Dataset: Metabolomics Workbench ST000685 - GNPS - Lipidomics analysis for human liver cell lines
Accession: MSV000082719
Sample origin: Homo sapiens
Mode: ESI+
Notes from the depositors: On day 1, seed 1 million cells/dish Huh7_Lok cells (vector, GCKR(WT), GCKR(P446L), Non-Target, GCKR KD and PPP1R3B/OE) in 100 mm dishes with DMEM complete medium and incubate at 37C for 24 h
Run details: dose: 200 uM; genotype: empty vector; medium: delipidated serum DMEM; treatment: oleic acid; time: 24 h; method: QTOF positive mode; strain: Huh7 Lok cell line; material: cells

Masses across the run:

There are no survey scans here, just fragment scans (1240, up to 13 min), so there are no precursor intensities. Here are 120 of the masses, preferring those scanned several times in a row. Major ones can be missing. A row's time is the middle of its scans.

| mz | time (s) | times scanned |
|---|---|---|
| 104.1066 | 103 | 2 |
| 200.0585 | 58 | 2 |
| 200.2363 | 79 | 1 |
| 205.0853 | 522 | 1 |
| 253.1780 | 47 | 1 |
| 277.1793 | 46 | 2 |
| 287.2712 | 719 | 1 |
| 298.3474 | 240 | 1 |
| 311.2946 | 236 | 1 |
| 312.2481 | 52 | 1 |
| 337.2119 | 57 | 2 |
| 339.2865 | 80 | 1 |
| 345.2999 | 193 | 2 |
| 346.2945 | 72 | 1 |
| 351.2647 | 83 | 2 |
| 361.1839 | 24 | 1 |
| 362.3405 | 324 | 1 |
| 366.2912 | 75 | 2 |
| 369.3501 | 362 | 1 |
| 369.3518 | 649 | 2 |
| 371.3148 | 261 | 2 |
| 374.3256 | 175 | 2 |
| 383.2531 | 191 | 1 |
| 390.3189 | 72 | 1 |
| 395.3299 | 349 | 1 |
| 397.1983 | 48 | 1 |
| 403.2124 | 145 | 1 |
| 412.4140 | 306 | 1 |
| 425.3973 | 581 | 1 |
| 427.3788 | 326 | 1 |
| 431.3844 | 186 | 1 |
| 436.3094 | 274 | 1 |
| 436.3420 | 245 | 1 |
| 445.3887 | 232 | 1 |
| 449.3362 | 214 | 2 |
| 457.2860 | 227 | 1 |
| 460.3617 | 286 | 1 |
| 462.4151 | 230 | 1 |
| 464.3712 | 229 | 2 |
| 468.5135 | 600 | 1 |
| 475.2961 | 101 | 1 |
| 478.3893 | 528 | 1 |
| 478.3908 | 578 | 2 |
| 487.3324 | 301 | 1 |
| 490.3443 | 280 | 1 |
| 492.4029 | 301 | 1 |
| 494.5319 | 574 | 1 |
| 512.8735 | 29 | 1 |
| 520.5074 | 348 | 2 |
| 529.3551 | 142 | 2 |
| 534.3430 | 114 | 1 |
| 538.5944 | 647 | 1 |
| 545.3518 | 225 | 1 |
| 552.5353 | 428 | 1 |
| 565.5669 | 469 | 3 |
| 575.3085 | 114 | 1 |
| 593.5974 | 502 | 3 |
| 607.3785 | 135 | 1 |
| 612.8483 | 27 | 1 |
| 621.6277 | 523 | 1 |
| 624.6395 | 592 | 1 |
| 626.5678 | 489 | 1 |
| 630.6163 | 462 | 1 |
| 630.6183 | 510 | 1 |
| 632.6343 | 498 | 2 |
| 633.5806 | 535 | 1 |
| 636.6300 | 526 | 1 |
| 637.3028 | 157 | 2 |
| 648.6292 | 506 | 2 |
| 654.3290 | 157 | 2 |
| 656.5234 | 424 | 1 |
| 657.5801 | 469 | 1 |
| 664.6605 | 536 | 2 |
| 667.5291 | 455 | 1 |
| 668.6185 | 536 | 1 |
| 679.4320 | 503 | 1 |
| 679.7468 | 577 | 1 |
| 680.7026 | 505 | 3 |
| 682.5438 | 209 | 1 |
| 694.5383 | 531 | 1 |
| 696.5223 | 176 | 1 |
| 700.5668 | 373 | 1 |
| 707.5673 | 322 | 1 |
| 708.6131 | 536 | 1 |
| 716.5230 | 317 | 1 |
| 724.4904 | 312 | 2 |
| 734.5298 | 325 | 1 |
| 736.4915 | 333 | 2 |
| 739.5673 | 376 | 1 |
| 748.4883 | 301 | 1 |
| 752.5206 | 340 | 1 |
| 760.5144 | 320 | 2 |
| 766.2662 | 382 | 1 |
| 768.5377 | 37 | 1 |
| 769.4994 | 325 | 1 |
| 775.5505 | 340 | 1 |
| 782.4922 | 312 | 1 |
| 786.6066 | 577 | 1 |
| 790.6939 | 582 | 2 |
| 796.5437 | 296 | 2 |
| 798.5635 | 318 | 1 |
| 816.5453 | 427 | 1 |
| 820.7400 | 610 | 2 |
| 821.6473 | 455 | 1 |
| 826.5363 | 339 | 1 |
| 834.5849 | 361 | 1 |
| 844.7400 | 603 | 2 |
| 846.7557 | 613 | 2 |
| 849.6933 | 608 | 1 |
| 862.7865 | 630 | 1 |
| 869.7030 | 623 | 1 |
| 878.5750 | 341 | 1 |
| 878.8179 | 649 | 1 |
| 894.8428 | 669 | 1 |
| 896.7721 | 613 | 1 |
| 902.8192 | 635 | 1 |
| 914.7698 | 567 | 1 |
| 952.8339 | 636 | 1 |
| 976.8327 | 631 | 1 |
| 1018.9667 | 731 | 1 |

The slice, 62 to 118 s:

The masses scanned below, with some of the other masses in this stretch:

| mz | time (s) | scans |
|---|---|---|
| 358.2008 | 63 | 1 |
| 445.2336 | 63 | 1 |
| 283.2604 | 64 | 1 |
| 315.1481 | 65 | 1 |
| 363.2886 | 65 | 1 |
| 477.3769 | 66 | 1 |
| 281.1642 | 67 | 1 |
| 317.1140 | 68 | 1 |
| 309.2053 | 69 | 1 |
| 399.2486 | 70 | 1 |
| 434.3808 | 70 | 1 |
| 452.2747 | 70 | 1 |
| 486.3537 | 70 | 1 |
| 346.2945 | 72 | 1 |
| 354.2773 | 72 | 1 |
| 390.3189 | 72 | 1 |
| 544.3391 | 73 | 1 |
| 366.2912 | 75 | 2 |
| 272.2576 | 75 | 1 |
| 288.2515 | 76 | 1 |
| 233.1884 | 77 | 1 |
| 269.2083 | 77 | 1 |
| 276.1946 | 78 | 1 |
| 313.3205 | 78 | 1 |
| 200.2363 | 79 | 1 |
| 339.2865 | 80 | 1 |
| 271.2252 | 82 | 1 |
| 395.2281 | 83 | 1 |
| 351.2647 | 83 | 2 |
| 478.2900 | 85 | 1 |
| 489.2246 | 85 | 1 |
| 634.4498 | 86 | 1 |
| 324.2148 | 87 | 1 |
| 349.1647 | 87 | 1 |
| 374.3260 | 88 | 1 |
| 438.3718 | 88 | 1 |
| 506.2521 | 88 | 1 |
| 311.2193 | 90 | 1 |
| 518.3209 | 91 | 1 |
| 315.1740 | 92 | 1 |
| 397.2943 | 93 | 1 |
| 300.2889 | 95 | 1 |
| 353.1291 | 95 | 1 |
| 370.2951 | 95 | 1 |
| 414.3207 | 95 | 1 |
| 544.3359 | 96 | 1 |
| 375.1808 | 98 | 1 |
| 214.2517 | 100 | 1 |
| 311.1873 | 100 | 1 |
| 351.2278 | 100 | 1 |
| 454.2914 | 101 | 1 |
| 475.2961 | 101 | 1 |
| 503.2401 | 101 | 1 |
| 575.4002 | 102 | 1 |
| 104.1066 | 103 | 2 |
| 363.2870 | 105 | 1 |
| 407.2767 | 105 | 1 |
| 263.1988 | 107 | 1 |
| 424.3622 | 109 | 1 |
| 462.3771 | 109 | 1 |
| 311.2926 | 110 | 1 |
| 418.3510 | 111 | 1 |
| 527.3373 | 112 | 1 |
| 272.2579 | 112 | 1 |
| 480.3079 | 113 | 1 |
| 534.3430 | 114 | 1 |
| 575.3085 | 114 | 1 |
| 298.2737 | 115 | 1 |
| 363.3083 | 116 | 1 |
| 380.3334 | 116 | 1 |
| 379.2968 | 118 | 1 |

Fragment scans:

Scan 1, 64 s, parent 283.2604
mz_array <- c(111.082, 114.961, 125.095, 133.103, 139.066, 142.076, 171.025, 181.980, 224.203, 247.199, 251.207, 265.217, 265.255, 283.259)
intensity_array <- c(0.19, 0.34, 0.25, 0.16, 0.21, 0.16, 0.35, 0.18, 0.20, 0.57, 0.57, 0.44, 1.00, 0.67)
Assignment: Unknown.

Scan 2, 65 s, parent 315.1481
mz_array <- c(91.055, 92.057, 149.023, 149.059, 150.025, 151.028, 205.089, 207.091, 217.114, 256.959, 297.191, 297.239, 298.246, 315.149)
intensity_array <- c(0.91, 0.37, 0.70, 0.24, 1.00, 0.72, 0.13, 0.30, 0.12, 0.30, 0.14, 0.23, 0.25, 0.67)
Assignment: Fragments with one fitting formula: 91.055 C7H7+. Ranked ion formulas (unconfirmed): C13H23N4O3S+, score 0.11.

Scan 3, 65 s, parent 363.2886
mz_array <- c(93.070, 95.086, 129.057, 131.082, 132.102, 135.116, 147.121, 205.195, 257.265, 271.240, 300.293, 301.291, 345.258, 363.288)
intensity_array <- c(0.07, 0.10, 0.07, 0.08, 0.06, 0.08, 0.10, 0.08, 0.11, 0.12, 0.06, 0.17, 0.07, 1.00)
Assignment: Fragments with one fitting formula: 95.086 C7H11+, 93.070 C7H9+.

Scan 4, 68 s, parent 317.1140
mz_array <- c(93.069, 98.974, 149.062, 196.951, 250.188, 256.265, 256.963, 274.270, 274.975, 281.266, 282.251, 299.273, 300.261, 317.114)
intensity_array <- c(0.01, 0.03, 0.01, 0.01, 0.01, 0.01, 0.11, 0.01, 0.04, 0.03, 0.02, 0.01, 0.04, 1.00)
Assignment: Unassigned.

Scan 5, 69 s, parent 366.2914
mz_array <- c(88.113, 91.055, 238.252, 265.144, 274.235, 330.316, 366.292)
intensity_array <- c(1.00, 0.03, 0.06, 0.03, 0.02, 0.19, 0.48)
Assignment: Mass differences fit HCl to 330.316. Fragments with one fitting formula: 88.113 C5H14N+. Ranked ion formulas (unconfirmed): C24H36N3+, score 0.31.

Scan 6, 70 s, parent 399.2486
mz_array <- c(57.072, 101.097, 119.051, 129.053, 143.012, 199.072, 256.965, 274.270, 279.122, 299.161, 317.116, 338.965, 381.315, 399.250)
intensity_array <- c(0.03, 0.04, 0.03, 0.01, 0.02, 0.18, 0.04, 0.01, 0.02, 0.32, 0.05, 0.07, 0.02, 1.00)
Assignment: [M+H]+ of C18H39O7P; best candidate, uncertain: Tri(butoxyethyl)phosphate, CCCCOCCOP(=O)(OCCOCCCC)OCCOCCCC. Likely class: Organic phosphoric acids and derivatives.
Ranked candidates for C18H39O7P [M+H]+:
  Tri(butoxyethyl)phosphate, CCCCOCCOP(=O)(OCCOCCCC)OCCOCCCC: 0.67
  tris[1-(2-methylpropoxy)ethyl] phosphate, CC(C)COC(C)OP(=O)(OC(C)OCC(C)C)OC(C)OCC(C)C: 0.07
  other: 0.26
Peak assignments:
  399.250 precursor
  299.161 C12H28O6P+ loss of C6H12O
  199.072 C6H16O5P+
  101.097 C6H13O+

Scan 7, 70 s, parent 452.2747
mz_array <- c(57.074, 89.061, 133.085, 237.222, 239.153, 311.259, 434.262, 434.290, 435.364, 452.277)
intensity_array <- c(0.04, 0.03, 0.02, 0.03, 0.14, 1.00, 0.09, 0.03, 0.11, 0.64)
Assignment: Level 3: LPE 16:1 | C21H42NO7P | [M+H]+. The chain is known only by its carbons and double bonds.
Peak assignments:
  452.277 precursor
  311.259 C19H35O3+ loss of C2H8NO4P

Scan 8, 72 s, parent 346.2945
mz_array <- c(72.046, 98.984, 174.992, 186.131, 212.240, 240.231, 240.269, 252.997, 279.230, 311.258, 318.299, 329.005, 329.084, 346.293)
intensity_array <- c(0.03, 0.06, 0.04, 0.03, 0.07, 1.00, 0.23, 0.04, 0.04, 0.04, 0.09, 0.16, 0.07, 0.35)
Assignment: Best ion formula, uncertain: C19H40NO4+.
Peak assignments:
  346.293 precursor
  318.299 C18H40NO3+ loss of CO
  279.230 C18H31O2+
  240.269 C16H34N+ loss of C3H6O4
  240.231 C15H30NO+ loss of C4H10O3

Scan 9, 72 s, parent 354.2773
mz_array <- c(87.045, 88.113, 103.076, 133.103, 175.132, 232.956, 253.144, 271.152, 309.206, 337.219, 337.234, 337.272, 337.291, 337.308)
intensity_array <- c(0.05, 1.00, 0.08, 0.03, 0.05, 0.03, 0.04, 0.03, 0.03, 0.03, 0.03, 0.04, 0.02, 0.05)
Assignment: Fragments with one fitting formula: 103.076 C5H11O2+, 88.113 C5H14N+. Ranked ion formulas (unconfirmed): C24H36NO+, score 0.37.

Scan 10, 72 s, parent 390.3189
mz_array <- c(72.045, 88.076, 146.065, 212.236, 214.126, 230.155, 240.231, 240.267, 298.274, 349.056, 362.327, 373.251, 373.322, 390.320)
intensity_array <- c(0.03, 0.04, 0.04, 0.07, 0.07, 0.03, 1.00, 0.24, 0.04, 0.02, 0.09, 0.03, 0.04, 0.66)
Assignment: C21H44NO5+; most likely C21H43NO5 as [M+H]+. No structure assigned.
Ranked candidates for C21H43NO5 [M+H]+:
  CCCCCCCCCCCCN(C=O)CCOCCOCCOCCO (in silico): 0.23
  other: 0.77
Peak assignments:
  390.320 precursor
  362.327 C20H44NO4+ loss of CO
  298.274 C18H36NO2+ loss of C3H8O3
  240.267 C16H34N+ loss of C5H10O5
  240.231 C15H30NO+ loss of C6H14O4
  212.236 C14H30N+ loss of C7H14O5
  88.076 C4H10NO+

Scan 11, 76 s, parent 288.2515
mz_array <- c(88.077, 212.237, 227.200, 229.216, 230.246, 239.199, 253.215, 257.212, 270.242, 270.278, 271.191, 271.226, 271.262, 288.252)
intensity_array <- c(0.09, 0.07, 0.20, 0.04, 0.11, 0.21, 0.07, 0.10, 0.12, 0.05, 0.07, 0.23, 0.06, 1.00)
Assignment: Tentatively Lauryl diethanolamide, CCCCCCCCCCCC(=O)N(CCO)CCO or a related isomer (C16H33NO3, [M+H]+).
Ranked candidates for C16H33NO3 [M+H]+:
  Lauryl diethanolamide, CCCCCCCCCCCC(=O)N(CCO)CCO: 0.48
  other: 0.52
Peak assignments:
  288.252 precursor
  271.226 C16H31O3+ loss of NH3
  270.242 C16H32NO2+ loss of H2O
  257.212 C15H29O3+ loss of CH5N
  253.215 C16H29O2+ loss of H2O + NH3
  239.199 C15H27O2+
  230.246 C14H32NO+ loss of C2H2O2
  229.216 C14H29O2+ loss of C2H5NO
  227.200 C14H27O2+ loss of C2H7NO
  212.237 C14H30N+ loss of C2H4O3
  88.077 C4H10NO+

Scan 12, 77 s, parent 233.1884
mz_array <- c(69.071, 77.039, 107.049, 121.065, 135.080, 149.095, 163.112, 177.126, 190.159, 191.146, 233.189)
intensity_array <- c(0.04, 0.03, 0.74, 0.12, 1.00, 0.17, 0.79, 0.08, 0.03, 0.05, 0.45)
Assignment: Composition C16H25O+; not identified further.
Peak assignments:
  233.189 precursor
  177.126 C12H17O+ loss of C4H8
  163.112 C11H15O+ loss of C5H10
  149.095 C10H13O+ loss of C6H12
  135.080 C9H11O+ loss of C7H14
  121.065 C8H9O+ loss of C8H16
  107.049 C7H7O+ loss of C9H18

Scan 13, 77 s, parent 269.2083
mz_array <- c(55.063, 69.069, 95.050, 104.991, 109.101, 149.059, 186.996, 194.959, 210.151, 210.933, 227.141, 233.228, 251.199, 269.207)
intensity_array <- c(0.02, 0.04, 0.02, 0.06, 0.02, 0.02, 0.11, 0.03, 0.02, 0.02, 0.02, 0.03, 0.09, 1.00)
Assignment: Fragments with one fitting formula: 69.069 C5H9+.

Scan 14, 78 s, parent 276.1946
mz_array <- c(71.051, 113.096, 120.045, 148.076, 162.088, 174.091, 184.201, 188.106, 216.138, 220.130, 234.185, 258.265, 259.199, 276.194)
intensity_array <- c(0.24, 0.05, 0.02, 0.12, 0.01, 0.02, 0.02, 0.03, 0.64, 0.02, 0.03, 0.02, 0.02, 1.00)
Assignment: Composition C17H26NO2+; not identified further.
Peak assignments:
  276.194 precursor
  234.185 C15H24NO+ loss of C2H2O
  216.138 C14H18NO+ loss of C3H8O
  188.106 C12H14NO+ loss of C5H12O
  148.076 C9H10NO+ loss of C8H16O
  113.096 C7H13O+ loss of C10H13NO

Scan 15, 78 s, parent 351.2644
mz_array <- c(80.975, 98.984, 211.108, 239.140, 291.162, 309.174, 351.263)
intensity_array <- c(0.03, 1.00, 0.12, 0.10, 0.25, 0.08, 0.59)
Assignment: C18H40O4P+; most likely C18H39O4P as [M+H]+. No structure assigned. Likely class: Organic phosphoric acids and derivatives.
Peak assignments:
  351.263 precursor
  239.140 C10H24O4P+ loss of C8H16
  211.108 C8H20O4P+ loss of C10H20
  98.984 H4O4P+

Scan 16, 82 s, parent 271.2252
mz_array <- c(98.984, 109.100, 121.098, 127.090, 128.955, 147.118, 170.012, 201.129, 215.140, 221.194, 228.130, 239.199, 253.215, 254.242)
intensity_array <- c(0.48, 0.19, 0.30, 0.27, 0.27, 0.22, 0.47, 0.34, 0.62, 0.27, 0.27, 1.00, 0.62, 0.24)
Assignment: Mass differences fit H2O to 253.215, CH4O to 239.199.

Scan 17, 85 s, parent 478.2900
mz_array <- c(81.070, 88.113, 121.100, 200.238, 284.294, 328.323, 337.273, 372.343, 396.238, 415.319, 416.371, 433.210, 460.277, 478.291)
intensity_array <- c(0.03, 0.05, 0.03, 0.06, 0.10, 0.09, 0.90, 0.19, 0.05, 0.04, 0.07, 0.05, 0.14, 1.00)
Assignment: Lipid: LPE 18:2 (C23H44NO7P, [M+H]+). Double-bond position and branching are not determined.
Peak assignments:
  478.291 precursor
  337.273 C21H37O3+ loss of C2H8NO4P
  328.323 C20H42NO2+ loss of C3H3O5P
  284.294 C18H38NO+ loss of C5H7O6P
  200.238 C13H30N+
  88.113 C5H14N+

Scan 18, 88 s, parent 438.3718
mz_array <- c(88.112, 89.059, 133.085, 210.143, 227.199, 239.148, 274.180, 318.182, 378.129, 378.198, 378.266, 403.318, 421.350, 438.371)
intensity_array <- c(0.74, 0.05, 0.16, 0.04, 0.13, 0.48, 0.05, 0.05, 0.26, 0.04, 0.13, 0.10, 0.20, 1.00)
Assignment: Fragments with one fitting formula: 89.059 C4H9O2+, 88.112 C5H14N+.

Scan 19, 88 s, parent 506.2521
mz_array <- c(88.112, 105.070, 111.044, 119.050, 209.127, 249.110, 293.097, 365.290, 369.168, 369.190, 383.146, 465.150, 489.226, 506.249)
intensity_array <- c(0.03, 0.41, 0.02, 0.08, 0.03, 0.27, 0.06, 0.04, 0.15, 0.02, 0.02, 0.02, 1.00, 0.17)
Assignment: Best ion formula, uncertain: C30H36NO6+.
Peak assignments:
  506.249 precursor
  489.226 C30H33O6+ loss of NH3
  369.168 C22H25O5+ loss of C8H11NO
  249.110 C14H17O4+
  119.050 C8H7O+
  105.070 C8H9+

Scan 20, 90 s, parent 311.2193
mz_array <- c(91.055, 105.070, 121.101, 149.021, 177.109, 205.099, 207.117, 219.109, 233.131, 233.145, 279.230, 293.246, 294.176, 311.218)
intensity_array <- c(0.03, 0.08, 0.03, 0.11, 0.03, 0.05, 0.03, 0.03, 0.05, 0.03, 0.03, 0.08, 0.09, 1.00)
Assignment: Fragments with one fitting formula: 121.101 C9H13+, 105.070 C8H9+.

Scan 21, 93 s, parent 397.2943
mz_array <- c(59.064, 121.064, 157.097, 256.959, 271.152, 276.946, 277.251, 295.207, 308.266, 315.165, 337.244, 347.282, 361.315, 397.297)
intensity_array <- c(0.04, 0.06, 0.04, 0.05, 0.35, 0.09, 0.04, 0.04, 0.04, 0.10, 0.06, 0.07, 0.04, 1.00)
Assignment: Composition C23H41O5+; not identified further. This ion alone may not settle the call.
Peak assignments:
  397.297 precursor
  347.282 C19H39O5+ loss of C4H2
  295.207 C21H27O+
  277.251 C19H33O+ loss of C4H8O4
  271.152 C14H23O5+ loss of C9H18
  121.064 C8H9O+

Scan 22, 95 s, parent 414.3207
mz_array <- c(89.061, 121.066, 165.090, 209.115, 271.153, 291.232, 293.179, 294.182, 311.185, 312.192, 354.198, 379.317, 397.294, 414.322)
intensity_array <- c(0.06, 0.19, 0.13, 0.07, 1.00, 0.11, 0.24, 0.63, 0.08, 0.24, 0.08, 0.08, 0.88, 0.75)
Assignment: C23H44NO5+; most likely C23H40O5 as [M+NH4]+. No structure assigned.
Ranked candidates for C23H40O5 [M+NH4]+:
  CCCCCCC(C)(C)c1ccc(OCCOCCOCCOCCO)cc1: 0.08
  nonoxynol 4, CCCCCCCCCc1ccc(OCCOCCOCCOCCO)cc1: 0.06
  other: 0.86
Peak assignments:
  414.322 precursor
  397.294 C23H41O5+ loss of NH3
  271.153 C14H23O5+ loss of C9H21N
  165.090 C10H13O2+
  121.066 C8H9O+

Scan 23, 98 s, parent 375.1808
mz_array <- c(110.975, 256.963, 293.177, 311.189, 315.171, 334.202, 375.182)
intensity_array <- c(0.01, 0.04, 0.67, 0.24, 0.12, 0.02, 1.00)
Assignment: Ranked ion formulas (unconfirmed): C22H23N4O2+, score 0.27.

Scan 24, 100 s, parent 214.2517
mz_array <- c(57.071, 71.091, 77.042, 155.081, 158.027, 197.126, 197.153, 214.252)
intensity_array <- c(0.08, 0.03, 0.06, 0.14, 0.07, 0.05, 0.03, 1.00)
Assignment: Best ion formula, uncertain: C14H32N+. This scan alone may not settle the call.

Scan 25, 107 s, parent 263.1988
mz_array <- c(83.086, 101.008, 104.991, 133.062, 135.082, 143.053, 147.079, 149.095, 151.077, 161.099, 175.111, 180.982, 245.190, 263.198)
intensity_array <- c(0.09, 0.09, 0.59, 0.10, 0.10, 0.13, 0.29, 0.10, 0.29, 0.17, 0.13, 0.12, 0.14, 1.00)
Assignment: Fragments with one fitting formula: 83.086 C6H11+.

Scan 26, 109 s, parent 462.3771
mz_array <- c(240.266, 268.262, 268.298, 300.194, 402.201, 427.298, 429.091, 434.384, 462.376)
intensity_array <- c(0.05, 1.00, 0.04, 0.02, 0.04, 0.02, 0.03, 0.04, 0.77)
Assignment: Ranked ion formulas (unconfirmed): C25H52NO6+, score 0.60. Assuming C25H52NO6+: assigned ions: 268.298 C18H38N+, 268.262 C17H34NO+.

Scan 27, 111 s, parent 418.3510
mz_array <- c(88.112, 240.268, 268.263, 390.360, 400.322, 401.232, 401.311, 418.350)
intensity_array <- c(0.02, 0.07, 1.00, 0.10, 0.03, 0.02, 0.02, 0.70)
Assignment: Ranked ion formulas (unconfirmed): C23H48NO5+, score 0.75. Assuming C23H48NO5+: assigned product ions: 390.360 C22H48NO4+, 268.263 C17H34NO+, 240.268 C16H34N+.

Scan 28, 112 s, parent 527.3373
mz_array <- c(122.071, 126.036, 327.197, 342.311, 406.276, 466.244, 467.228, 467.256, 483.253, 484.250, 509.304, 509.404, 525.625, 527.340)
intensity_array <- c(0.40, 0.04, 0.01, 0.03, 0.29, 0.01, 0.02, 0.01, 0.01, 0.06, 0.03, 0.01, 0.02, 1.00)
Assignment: C30H47N4O2S+; most likely C30H47N4O2S as [M]+. No structure assigned. Likely class: Diazines.
Ranked candidates for C30H47N4O2S [M]+:
  CCCCCC=CCC=CCCCCCCCC(=O)OCCc1sc[n+](Cc2cnc(C)nc2N)c1C (in silico): 0.13
  CCCCCC=CCC=CCCCCCCCC(=O)Nc1nc(C)ncc1C[n+]1csc(CCO)c1C (in silico): 0.06
  other: 0.81
Peak assignments:
  527.340 precursor
  342.311 C19H40N3O2+ loss of C11H7NS
  126.036 C6H8NS+
  122.071 C6H8N3+

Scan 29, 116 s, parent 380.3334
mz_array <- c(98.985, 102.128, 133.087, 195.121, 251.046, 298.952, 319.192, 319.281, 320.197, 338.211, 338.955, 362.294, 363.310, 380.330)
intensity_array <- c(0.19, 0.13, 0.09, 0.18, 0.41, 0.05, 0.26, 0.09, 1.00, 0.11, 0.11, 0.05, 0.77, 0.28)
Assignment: Best ion formula, uncertain: C20H46NO5+. This scan alone may not settle the call. Some main peaks are unassigned, so the spectrum may be mixed.

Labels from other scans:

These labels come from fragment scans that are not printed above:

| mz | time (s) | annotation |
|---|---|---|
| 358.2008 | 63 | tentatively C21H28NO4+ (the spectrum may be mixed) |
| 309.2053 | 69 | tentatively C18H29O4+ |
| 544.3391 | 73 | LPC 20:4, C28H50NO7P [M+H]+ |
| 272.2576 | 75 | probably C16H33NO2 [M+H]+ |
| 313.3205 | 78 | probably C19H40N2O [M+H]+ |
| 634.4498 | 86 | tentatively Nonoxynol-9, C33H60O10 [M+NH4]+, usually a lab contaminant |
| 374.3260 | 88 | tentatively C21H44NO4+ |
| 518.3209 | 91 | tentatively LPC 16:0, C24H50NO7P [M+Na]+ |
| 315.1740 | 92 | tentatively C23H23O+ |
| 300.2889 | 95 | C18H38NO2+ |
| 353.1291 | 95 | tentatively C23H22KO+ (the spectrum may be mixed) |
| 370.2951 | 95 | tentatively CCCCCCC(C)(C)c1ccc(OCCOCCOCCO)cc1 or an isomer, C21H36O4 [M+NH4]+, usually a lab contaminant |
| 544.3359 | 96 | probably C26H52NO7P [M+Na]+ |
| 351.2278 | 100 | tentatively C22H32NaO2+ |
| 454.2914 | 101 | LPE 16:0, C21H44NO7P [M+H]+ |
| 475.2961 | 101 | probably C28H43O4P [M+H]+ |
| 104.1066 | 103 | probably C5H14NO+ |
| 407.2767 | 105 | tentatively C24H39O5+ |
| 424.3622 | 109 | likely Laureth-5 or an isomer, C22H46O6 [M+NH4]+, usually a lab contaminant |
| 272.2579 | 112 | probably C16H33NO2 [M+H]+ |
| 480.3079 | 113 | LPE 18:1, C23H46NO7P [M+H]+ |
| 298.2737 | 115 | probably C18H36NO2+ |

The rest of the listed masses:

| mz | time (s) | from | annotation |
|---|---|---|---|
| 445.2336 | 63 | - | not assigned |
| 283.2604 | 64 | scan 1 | not assigned |
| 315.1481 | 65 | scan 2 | not assigned |
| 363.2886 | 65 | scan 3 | not assigned |
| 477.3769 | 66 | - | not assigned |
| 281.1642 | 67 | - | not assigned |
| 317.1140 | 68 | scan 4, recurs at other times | not assigned (perhaps background, or a peak's tail) |
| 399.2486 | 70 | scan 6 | tentatively Tri(butoxyethyl)phosphate, C18H39O7P [M+H]+, usually a lab contaminant |
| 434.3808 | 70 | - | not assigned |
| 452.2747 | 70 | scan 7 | LPE 16:1, C21H42NO7P [M+H]+ |
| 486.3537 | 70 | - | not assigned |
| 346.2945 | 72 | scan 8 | tentatively C19H40NO4+ |
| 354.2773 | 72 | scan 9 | not assigned |
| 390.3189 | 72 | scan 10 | probably C21H43NO5 [M+H]+ |
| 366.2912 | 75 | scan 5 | not assigned |
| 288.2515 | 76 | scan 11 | tentatively Lauryl diethanolamide or an isomer, C16H33NO3 [M+H]+, usually a lab contaminant |
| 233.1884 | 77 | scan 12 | C16H25O+ |
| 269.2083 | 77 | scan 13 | not assigned |
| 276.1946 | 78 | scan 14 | C17H26NO2+ |
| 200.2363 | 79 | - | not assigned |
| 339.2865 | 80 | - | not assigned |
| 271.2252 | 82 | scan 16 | not assigned |
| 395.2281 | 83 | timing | probably [M+2Na-H]+ of the molecule that gives 351.2647 (C18H39O4P) |
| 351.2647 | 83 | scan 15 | probably C18H39O4P [M+H]+ |
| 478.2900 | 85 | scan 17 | LPE 18:2, C23H44NO7P [M+H]+ |
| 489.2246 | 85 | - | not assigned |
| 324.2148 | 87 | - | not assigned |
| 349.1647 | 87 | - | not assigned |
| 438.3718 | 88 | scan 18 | not assigned |
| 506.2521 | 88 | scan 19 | tentatively C30H36NO6+ |
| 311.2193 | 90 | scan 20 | not assigned |
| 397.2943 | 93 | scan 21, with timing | probably [M+H]+ of the molecule that gives 414.3207 (C23H40O5) |
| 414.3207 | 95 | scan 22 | probably C23H40O5 [M+NH4]+ |
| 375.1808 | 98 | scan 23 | not assigned |
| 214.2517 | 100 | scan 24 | tentatively C14H32N+ |
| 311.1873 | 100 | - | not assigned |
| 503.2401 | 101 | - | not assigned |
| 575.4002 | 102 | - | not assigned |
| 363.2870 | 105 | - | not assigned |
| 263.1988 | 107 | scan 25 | not assigned |
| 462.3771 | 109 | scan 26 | not assigned |
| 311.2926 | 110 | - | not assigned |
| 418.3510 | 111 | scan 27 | not assigned |
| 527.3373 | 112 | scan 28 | probably C30H47N4O2S [M]+ |
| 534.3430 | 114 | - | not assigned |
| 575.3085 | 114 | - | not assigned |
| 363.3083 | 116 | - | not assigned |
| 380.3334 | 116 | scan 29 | tentatively C20H46NO5+ (the spectrum may be mixed) |
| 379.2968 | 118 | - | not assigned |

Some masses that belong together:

- At 83 s, 2 masses probably come from one molecule, C18H39O4P: 351.2647 [M+H]+ and 395.2281 [M+2Na-H]+.
- At 95 s, 2 masses probably come from one molecule, C23H40O5: 414.3207 [M+NH4]+ and 397.2943 [M+H]+.